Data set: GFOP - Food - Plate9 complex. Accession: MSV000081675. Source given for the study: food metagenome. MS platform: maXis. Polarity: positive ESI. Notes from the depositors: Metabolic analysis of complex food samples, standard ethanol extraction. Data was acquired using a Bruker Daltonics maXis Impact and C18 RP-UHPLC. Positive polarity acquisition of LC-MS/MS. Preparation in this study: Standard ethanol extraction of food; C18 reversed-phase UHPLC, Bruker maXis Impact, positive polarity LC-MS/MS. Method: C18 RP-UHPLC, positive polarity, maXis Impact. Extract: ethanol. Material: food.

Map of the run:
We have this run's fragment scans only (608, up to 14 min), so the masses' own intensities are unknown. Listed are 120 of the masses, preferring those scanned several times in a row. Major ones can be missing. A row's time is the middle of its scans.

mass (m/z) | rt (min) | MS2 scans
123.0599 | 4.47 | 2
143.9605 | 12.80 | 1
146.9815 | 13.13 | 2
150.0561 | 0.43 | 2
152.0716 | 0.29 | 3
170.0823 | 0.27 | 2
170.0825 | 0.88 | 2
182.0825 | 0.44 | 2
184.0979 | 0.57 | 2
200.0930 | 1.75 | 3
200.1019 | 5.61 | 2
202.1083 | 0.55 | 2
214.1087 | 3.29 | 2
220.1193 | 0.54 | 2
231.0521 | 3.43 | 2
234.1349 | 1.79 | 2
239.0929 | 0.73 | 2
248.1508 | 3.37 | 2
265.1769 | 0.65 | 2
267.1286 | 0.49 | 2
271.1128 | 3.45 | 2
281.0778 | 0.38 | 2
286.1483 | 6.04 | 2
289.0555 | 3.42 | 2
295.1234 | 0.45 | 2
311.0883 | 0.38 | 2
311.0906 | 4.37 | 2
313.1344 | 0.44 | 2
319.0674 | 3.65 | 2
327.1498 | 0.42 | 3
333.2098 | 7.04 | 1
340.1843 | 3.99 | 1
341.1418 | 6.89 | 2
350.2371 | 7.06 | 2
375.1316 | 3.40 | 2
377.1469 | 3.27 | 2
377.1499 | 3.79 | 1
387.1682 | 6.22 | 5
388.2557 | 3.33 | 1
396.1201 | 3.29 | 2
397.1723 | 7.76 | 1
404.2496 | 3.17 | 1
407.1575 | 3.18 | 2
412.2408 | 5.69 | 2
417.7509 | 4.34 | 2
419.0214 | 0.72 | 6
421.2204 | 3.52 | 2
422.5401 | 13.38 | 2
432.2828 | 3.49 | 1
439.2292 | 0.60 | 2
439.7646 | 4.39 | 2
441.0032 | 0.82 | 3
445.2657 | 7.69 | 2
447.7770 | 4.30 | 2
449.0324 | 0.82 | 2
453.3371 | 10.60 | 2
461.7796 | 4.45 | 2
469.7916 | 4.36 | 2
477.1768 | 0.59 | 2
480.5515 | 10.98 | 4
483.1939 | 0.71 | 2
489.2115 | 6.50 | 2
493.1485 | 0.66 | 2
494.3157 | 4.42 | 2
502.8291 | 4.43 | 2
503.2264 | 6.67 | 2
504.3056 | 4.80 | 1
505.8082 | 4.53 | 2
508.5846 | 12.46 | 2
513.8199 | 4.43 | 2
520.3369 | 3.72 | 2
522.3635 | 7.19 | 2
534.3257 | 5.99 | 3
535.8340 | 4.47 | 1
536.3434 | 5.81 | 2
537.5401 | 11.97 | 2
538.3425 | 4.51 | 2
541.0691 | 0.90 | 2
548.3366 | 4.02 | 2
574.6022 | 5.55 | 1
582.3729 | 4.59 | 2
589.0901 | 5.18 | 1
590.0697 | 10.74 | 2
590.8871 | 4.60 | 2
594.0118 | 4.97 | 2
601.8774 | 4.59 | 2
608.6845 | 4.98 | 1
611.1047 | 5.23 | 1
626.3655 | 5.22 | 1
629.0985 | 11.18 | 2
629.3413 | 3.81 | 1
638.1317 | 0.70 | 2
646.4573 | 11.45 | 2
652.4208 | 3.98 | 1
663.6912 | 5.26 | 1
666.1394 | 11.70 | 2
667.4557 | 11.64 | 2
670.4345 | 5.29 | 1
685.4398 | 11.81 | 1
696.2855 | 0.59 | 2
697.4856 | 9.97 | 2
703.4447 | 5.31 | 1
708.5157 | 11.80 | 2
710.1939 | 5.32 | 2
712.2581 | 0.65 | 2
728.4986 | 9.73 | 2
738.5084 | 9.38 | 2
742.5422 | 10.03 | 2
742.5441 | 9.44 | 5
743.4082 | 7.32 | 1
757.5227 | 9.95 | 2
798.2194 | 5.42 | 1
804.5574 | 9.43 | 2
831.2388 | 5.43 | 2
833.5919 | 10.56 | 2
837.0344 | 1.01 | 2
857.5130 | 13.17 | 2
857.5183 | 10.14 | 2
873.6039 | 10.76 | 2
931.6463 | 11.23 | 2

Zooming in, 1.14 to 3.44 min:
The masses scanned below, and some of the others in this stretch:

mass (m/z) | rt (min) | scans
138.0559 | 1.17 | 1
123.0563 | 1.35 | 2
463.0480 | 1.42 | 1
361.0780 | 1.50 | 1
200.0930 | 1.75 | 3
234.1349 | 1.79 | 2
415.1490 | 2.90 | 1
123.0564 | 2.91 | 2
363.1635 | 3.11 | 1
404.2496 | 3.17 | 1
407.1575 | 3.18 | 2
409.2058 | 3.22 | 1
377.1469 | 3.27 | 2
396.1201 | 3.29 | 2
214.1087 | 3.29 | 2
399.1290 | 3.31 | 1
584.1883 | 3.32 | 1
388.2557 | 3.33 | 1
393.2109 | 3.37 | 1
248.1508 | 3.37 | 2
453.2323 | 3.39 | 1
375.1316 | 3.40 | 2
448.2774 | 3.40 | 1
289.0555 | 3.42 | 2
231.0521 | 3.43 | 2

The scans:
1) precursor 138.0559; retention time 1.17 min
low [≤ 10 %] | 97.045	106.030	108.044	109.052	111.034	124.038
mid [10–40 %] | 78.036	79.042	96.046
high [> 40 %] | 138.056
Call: Best ion formula, uncertain: C7H8NO2+. This spectrum alone may not be enough to confirm it. Confidence 0.71.
Assigned peaks:
  138.056 precursor
  106.030 C6H4NO+
  96.046 C5H6NO+
  79.042 C5H5N+•
  78.036 C5H4N+

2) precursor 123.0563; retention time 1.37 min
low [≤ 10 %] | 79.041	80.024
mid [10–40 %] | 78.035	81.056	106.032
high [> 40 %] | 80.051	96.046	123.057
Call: Best structure, with high confidence: Nicotinamide, NC(=O)c1cccnc1 (C6H6N2O, [M+H]+). Confidence 0.91. Likely class: Pyridines and derivatives.
Assigned peaks:
  123.057 precursor
  96.046 C5H6NO+
  80.051 C5H6N+
  78.035 C5H4N+
Chance of each structure for C6H6N2O [M+H]+:
  0.91 Nicotinamide, NC(=O)c1cccnc1
  0.09 other

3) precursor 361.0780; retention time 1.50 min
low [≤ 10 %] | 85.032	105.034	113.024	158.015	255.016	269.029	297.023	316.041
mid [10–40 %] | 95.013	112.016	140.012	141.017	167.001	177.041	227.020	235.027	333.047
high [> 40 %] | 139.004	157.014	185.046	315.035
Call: Precursor loses C2H4 to 333.047, C6H8O6 to 185.046. By mass alone: 113.024 C5H5O3+. Tentative formulas, best first: C13H12F3N4O5+, score 0.20; C12H18NaO11+, score 0.10.

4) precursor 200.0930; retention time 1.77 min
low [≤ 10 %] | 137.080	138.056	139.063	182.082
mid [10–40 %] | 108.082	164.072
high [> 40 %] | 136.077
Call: Ion C9H14NO4+, likely [M+H]+ of C9H13NO4; structure open. Confidence 0.98. Likely class: Pyridines and derivatives.
Assigned peaks:
  182.082 C9H12NO3+
  164.072 C9H10NO2+
  138.056 C7H8NO2+
  136.077 C8H10NO+
  108.082 C7H10N+
Chance of each structure for C9H13NO4 [M+H]+:
  0.17 Cc1ncc(CO)c(C(O)CO)c1O (in silico)
  0.04 4,5,6-tris(hydroxymethyl)-2-methylpyridin-3-ol, Cc1nc(CO)c(CO)c(CO)c1O
  0.03 [4,5,6-tris(hydroxymethyl)-3-pyridinyl]methanol, OCc1cnc(CO)c(CO)c1CO
  0.76 other

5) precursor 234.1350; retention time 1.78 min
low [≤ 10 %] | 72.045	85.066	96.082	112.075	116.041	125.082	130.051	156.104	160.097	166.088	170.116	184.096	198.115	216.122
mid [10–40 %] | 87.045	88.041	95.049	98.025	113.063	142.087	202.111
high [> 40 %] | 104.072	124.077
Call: Tentatively Methyl pantothenate, COC(=O)CCNC(=O)C(O)C(C)(C)CO (C10H19NO5, [M+H]+). Confidence 0.61. Likely class: Carboxylic acids and derivatives.
Assigned peaks:
  198.115 C10H16NO3+
  166.088 C9H12NO2+
  156.104 C8H14NO2+
  142.087 C7H12NO2+
  130.051 C5H8NO3+
  124.077 C7H10NO+
  104.072 C4H10NO2+
  98.025 C4H4NO2+
  96.082 C6H10N+
  88.041 C3H6NO2+
  87.045 C4H7O2+
  85.066 C5H9O+
  72.045 C3H6NO+
Chance of each structure for C10H19NO5 [M+H]+:
  0.61 Methyl pantothenate, COC(=O)CCNC(=O)C(O)C(C)(C)CO
  0.39 other

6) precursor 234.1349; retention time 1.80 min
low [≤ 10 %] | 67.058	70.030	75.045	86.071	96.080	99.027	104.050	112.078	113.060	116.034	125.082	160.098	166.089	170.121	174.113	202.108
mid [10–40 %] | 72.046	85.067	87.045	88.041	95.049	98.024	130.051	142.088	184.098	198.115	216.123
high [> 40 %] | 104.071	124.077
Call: Tentatively Methyl pantothenate, COC(=O)CCNC(=O)C(O)C(C)(C)CO (C10H19NO5, [M+H]+). Confidence 0.61. Likely class: Carboxylic acids and derivatives.
Assigned peaks:
  198.115 C10H16NO3+
  184.098 C9H14NO3+
  174.113 C8H16NO3+
  142.088 C7H12NO2+
  130.051 C5H8NO3+
  124.077 C7H10NO+
  113.060 C6H9O2+
  104.071 C4H10NO2+
  98.024 C4H4NO2+
  95.049 C6H7O+
  88.041 C3H6NO2+
  87.045 C4H7O2+
  75.045 C3H7O2+
  72.046 C3H6NO+
Chance of each structure for C10H19NO5 [M+H]+:
  0.61 Methyl pantothenate, COC(=O)CCNC(=O)C(O)C(C)(C)CO
  0.39 other

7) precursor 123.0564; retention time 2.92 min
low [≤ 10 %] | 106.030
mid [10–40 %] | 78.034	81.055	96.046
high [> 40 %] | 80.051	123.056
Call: Best ion formula, uncertain: C6H7N2O+. This spectrum alone may not be enough to confirm it.

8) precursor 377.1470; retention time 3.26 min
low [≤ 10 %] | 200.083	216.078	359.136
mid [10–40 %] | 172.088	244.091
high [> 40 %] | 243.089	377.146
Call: C17H20N4O6, seen as [M+H]+. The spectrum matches Riboflavin, Cc1cc2nc3c(O)nc(=O)nc-3n(CC(O)C(O)C(O)CO)c2cc1C (MSI level 2).
Assigned peaks:
  377.146 precursor
  200.083 C11H10N3O+
  172.088 C10H10N3+

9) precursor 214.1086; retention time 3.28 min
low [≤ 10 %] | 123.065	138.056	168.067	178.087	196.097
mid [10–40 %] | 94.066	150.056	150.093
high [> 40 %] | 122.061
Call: Best ion formula, uncertain: C10H16NO4+. This spectrum alone may not be enough to confirm it. Confidence 0.83.
Assigned peaks:
  168.067 C8H10NO3+
  150.093 C9H12NO+
  150.056 C8H8NO2+
  138.056 C7H8NO2+
  122.061 C7H8NO+
  94.066 C6H8N+

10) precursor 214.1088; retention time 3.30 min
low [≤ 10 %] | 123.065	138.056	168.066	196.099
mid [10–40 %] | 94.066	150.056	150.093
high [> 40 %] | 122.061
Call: Best ion formula, uncertain: C10H16NO4+. This spectrum alone may not be enough to confirm it. Confidence 0.81.
Assigned peaks:
  168.066 C8H10NO3+
  150.093 C9H12NO+
  150.056 C8H8NO2+
  138.056 C7H8NO2+
  122.061 C7H8NO+
  94.066 C6H8N+

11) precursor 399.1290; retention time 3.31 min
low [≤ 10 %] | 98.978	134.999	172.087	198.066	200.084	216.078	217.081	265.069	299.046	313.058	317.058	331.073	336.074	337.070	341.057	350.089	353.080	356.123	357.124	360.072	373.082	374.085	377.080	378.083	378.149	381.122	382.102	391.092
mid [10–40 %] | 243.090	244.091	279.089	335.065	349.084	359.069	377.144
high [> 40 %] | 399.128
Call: Elutes with scan 8, and the two masses fit one molecule, C17H20N4O6, as [M+H]+ there and [M+Na]+ here. From this scan alone: Precursor loses NH3 to 382.102, HNCO to 356.123.

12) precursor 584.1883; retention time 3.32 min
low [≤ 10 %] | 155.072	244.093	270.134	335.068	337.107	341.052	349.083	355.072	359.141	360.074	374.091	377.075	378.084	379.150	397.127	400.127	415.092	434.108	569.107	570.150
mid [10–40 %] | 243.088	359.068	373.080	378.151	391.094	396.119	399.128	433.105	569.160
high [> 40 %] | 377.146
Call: Unknown.

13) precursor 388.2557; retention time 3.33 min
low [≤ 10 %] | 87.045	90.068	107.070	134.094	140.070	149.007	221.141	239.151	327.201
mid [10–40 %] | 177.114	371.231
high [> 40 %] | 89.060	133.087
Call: Likely Octaethylene glycol, OCCOCCOCCOCCOCCOCCOCCOCCO (C16H34O9, [M+NH4]+). Confidence 0.89.
Assigned peaks:
  371.231 C16H35O9+
  239.151 C10H23O6+ (piece *OCCOCCOCCOCCOCCO)
  177.114 C8H17O4+ (piece *CCOCCOCCOCCO)
  133.087 C6H13O3+ (piece *CCOCCOCCO)
  89.060 C4H9O2+ (piece *CCOCCO)
  87.045 C4H7O2+
Chance of each structure for C16H34O9 [M+NH4]+:
  0.89 Octaethylene glycol, OCCOCCOCCOCCOCCOCCOCCOCCO
  0.11 other

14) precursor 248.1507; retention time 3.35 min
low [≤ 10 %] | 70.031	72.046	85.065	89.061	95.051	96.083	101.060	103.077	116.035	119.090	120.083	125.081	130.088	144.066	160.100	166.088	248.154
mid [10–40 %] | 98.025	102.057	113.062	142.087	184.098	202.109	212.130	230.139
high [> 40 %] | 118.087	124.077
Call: Likely CCOC(=O)CCNC(=O)C(O)C(C)(C)CO (C11H21NO5, [M+H]+). Confidence 0.72. Likely class: Carboxylic acids and derivatives.
Assigned peaks:
  248.154 precursor
  212.130 C11H18NO3+
  202.109 C9H16NO4+
  184.098 C9H14NO3+
  166.088 C9H12NO2+
  142.087 C7H12NO2+
  130.088 C6H12NO2+
  124.077 C7H10NO+
  118.087 C5H12NO2+ (piece *NCCC(=O)OCC)
  116.035 C4H6NO3+
  113.062 C6H9O2+
  103.077 C5H11O2+
  101.060 C5H9O2+
  98.025 C4H4NO2+
  95.051 C6H7O+
  85.065 C5H9O+
Chance of each structure for C11H21NO5 [M+H]+:
  0.72 CCOC(=O)CCNC(=O)C(O)C(C)(C)CO
  0.28 other

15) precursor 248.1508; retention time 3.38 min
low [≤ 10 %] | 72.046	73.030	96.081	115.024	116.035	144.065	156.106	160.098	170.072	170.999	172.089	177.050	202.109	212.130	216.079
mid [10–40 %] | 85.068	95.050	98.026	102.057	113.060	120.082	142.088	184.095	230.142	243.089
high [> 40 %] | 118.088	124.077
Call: Tentatively CCOC(=O)CCNC(=O)C(O)C(C)(C)CO (C11H21NO5, [M+H]+). Confidence 0.70. Likely class: Carboxylic acids and derivatives. A better scan would help confirm this.
Assigned peaks:
  230.142 C11H20NO4+
  212.130 C11H18NO3+
  202.109 C9H16NO4+
  160.098 C7H14NO3+
  142.088 C7H12NO2+
  124.077 C7H10NO+
  120.082 C8H10N+
  118.088 C5H12NO2+
  116.035 C4H6NO3+
  113.060 C6H9O2+
  102.057 C4H8NO2+
  96.081 C6H10N+
  95.050 C6H7O+
  73.030 C3H5O2+
  72.046 C3H6NO+
Chance of each structure for C11H21NO5 [M+H]+:
  0.70 CCOC(=O)CCNC(=O)C(O)C(C)(C)CO
  0.30 other

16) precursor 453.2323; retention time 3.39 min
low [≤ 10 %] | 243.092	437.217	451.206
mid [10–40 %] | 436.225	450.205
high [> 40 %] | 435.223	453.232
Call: Precursor loses H2O to 435.223. Tentative formulas, best first: C25H30FN4O3+, score 0.14.

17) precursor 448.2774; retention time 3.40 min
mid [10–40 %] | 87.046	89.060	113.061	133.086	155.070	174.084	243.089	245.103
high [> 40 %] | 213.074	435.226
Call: By mass alone: 89.060 C4H9O2+, 87.046 C4H7O2+.

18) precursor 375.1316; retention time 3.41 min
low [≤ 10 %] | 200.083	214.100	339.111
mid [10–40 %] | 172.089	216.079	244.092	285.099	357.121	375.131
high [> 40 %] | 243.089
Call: Ion C17H19N4O6+, likely [M+H]+ of C17H18N4O6; structure open. Confidence 0.97.
Assigned peaks:
  375.131 precursor
  357.121 C17H17N4O5+
  285.099 C11H15N3O6+•
  216.079 C11H10N3O2+
  214.100 C12H12N3O+
  200.083 C11H10N3O+
  172.089 C10H10N3+
Chance of each structure for C17H18N4O6 [M+H]+:
  0.27 Cc1cc2nc3c(=O)[nH]c(=O)nc-3n(CC(O)C(O)C(=O)CO)c2cc1C
  0.06 Cc1cc2nc3c(=O)[nH]c(=O)nc-3n(CC3OC(O)C(O)C3O)c2cc1C
  0.67 other

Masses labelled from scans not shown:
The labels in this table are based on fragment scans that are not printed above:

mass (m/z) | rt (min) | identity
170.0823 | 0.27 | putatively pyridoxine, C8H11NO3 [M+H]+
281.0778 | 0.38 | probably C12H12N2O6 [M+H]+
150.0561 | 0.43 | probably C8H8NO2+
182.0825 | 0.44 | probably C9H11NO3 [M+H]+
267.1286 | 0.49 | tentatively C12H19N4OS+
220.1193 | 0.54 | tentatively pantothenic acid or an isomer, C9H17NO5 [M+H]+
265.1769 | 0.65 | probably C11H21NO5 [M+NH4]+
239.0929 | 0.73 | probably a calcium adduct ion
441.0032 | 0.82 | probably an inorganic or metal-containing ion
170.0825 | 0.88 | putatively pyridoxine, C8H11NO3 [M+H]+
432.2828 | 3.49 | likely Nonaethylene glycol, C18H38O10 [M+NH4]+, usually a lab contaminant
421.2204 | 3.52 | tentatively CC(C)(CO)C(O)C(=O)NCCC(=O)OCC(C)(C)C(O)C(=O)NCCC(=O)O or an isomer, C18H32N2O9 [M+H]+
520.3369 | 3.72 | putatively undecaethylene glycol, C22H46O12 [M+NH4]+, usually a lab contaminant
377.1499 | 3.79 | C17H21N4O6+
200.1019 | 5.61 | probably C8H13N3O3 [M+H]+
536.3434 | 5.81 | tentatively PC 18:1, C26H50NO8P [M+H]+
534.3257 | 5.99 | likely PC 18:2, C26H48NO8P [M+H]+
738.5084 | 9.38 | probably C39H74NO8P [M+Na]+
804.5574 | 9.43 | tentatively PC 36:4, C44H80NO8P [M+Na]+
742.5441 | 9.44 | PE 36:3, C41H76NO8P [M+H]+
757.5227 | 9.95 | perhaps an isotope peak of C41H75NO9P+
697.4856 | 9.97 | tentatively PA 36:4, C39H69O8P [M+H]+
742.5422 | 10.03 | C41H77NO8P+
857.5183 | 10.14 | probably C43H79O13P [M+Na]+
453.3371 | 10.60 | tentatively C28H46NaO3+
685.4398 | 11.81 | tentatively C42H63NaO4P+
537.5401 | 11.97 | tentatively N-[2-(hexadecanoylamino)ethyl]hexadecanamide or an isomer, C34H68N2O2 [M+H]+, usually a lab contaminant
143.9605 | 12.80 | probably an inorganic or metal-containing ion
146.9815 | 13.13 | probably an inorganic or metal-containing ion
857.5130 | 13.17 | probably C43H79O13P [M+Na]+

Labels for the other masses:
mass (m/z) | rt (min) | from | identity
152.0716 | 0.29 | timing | probably [M+H-H2O]+ of the molecule that gives 170.0823 (putatively pyridoxine)
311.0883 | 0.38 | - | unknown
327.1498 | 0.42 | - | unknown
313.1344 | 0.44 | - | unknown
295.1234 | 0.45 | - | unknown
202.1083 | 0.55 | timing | probably [M+H-H2O]+ of the molecule that gives 220.1193 (tentatively pantothenic acid or an isomer)
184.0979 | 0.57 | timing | probably [M+H-2H2O]+ of the molecule that gives 220.1193 (tentatively pantothenic acid or an isomer)
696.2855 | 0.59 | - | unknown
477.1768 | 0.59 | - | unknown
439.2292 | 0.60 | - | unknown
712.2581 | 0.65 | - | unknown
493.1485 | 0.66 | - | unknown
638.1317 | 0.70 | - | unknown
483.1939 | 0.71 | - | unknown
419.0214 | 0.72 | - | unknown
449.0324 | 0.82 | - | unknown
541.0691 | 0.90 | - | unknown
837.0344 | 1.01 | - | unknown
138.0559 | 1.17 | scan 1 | tentatively C7H8NO2+
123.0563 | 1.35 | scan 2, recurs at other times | Nicotinamide, C6H6N2O [M+H]+ (perhaps background, or a peak's tail)
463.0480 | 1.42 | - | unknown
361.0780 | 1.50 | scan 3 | unknown
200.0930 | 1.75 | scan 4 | probably C9H13NO4 [M+H]+
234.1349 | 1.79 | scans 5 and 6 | tentatively Methyl pantothenate, C10H19NO5 [M+H]+
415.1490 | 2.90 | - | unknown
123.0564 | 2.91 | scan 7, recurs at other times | tentatively C6H7N2O+ (perhaps background, or a peak's tail)
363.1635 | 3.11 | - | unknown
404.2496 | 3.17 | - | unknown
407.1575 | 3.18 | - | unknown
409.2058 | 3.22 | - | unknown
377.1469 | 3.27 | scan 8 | putatively Riboflavin, C17H20N4O6 [M+H]+
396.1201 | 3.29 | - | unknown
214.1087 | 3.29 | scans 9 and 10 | tentatively C10H16NO4+
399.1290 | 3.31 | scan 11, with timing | probably [M+Na]+ of the molecule that gives 377.1469 (putatively Riboflavin)
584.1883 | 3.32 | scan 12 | unknown
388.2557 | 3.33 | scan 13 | likely Octaethylene glycol, C16H34O9 [M+NH4]+, usually a lab contaminant
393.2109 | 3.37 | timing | probably [M+Na]+ of the molecule that gives 388.2557 (likely Octaethylene glycol), usually a lab contaminant
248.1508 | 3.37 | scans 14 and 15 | likely CCOC(=O)CCNC(=O)C(O)C(C)(C)CO, C11H21NO5 [M+H]+
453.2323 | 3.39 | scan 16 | unknown
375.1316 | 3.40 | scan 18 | probably C17H18N4O6 [M+H]+
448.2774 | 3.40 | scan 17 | unknown
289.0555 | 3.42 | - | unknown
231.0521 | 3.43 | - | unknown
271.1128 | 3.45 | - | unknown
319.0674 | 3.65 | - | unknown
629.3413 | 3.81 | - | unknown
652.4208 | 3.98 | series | probably an ethoxylated polymer, in a series with steps of C2H4O
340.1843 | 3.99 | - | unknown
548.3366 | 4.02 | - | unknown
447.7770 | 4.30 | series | probably an ethoxylated polymer, in a series with steps of C2H4O
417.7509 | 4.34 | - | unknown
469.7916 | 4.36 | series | probably an ethoxylated polymer, in a series with steps of C2H4O
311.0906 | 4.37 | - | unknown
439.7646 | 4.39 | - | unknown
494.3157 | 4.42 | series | probably an ethoxylated polymer, in a series with steps of C2H4O
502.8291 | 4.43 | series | probably an ethoxylated polymer, in a series with steps of C2H4O
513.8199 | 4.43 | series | probably an ethoxylated polymer, in a series with steps of C2H4O
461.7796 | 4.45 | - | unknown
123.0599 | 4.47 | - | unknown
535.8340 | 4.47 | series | probably an ethoxylated polymer, in a series with steps of C2H4O
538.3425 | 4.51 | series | probably an ethoxylated polymer, in a series with steps of C2H4O
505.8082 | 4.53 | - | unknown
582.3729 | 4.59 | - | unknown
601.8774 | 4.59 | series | probably an ethoxylated polymer, in a series with steps of C2H4O
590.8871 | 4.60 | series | probably an ethoxylated polymer, in a series with steps of C2H4O
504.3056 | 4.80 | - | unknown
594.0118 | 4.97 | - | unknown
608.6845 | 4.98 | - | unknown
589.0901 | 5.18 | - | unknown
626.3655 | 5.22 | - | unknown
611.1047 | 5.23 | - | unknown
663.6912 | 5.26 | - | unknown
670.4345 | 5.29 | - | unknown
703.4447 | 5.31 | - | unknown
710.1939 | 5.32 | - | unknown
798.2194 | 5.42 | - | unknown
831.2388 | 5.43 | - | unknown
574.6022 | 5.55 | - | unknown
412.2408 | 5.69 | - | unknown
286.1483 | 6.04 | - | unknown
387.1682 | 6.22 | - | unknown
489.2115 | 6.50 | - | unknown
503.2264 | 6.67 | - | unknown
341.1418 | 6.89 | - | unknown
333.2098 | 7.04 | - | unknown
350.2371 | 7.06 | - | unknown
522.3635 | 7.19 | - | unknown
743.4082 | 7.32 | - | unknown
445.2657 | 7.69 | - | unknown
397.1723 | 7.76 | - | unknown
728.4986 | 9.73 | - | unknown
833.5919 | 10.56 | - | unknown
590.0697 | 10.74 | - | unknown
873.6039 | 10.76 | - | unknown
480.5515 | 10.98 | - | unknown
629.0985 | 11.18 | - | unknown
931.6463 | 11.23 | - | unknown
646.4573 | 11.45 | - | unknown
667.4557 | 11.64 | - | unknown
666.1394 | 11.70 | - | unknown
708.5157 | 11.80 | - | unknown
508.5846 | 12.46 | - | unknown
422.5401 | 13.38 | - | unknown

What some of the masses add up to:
- At 0.27 min, 2 masses probably come from one molecule, putatively pyridoxine (C8H11NO3): 170.0823 [M+H]+ and 152.0716 [M+H-H2O]+.
- At 0.54 min, 3 masses probably come from one molecule, tentatively pantothenic acid or an isomer (C9H17NO5): 220.1193 [M+H]+, 202.1083 [M+H-H2O]+ and 184.0979 [M+H-2H2O]+.
- At 3.27 min, 2 masses probably come from one molecule, putatively Riboflavin (C17H20N4O6): 377.1469 [M+H]+ and 399.1290 [M+Na]+.
- At 3.33 min, 2 masses probably come from one molecule, likely Octaethylene glycol (C16H34O9), usually a lab contaminant: 388.2557 [M+NH4]+ and 393.2109 [M+Na]+.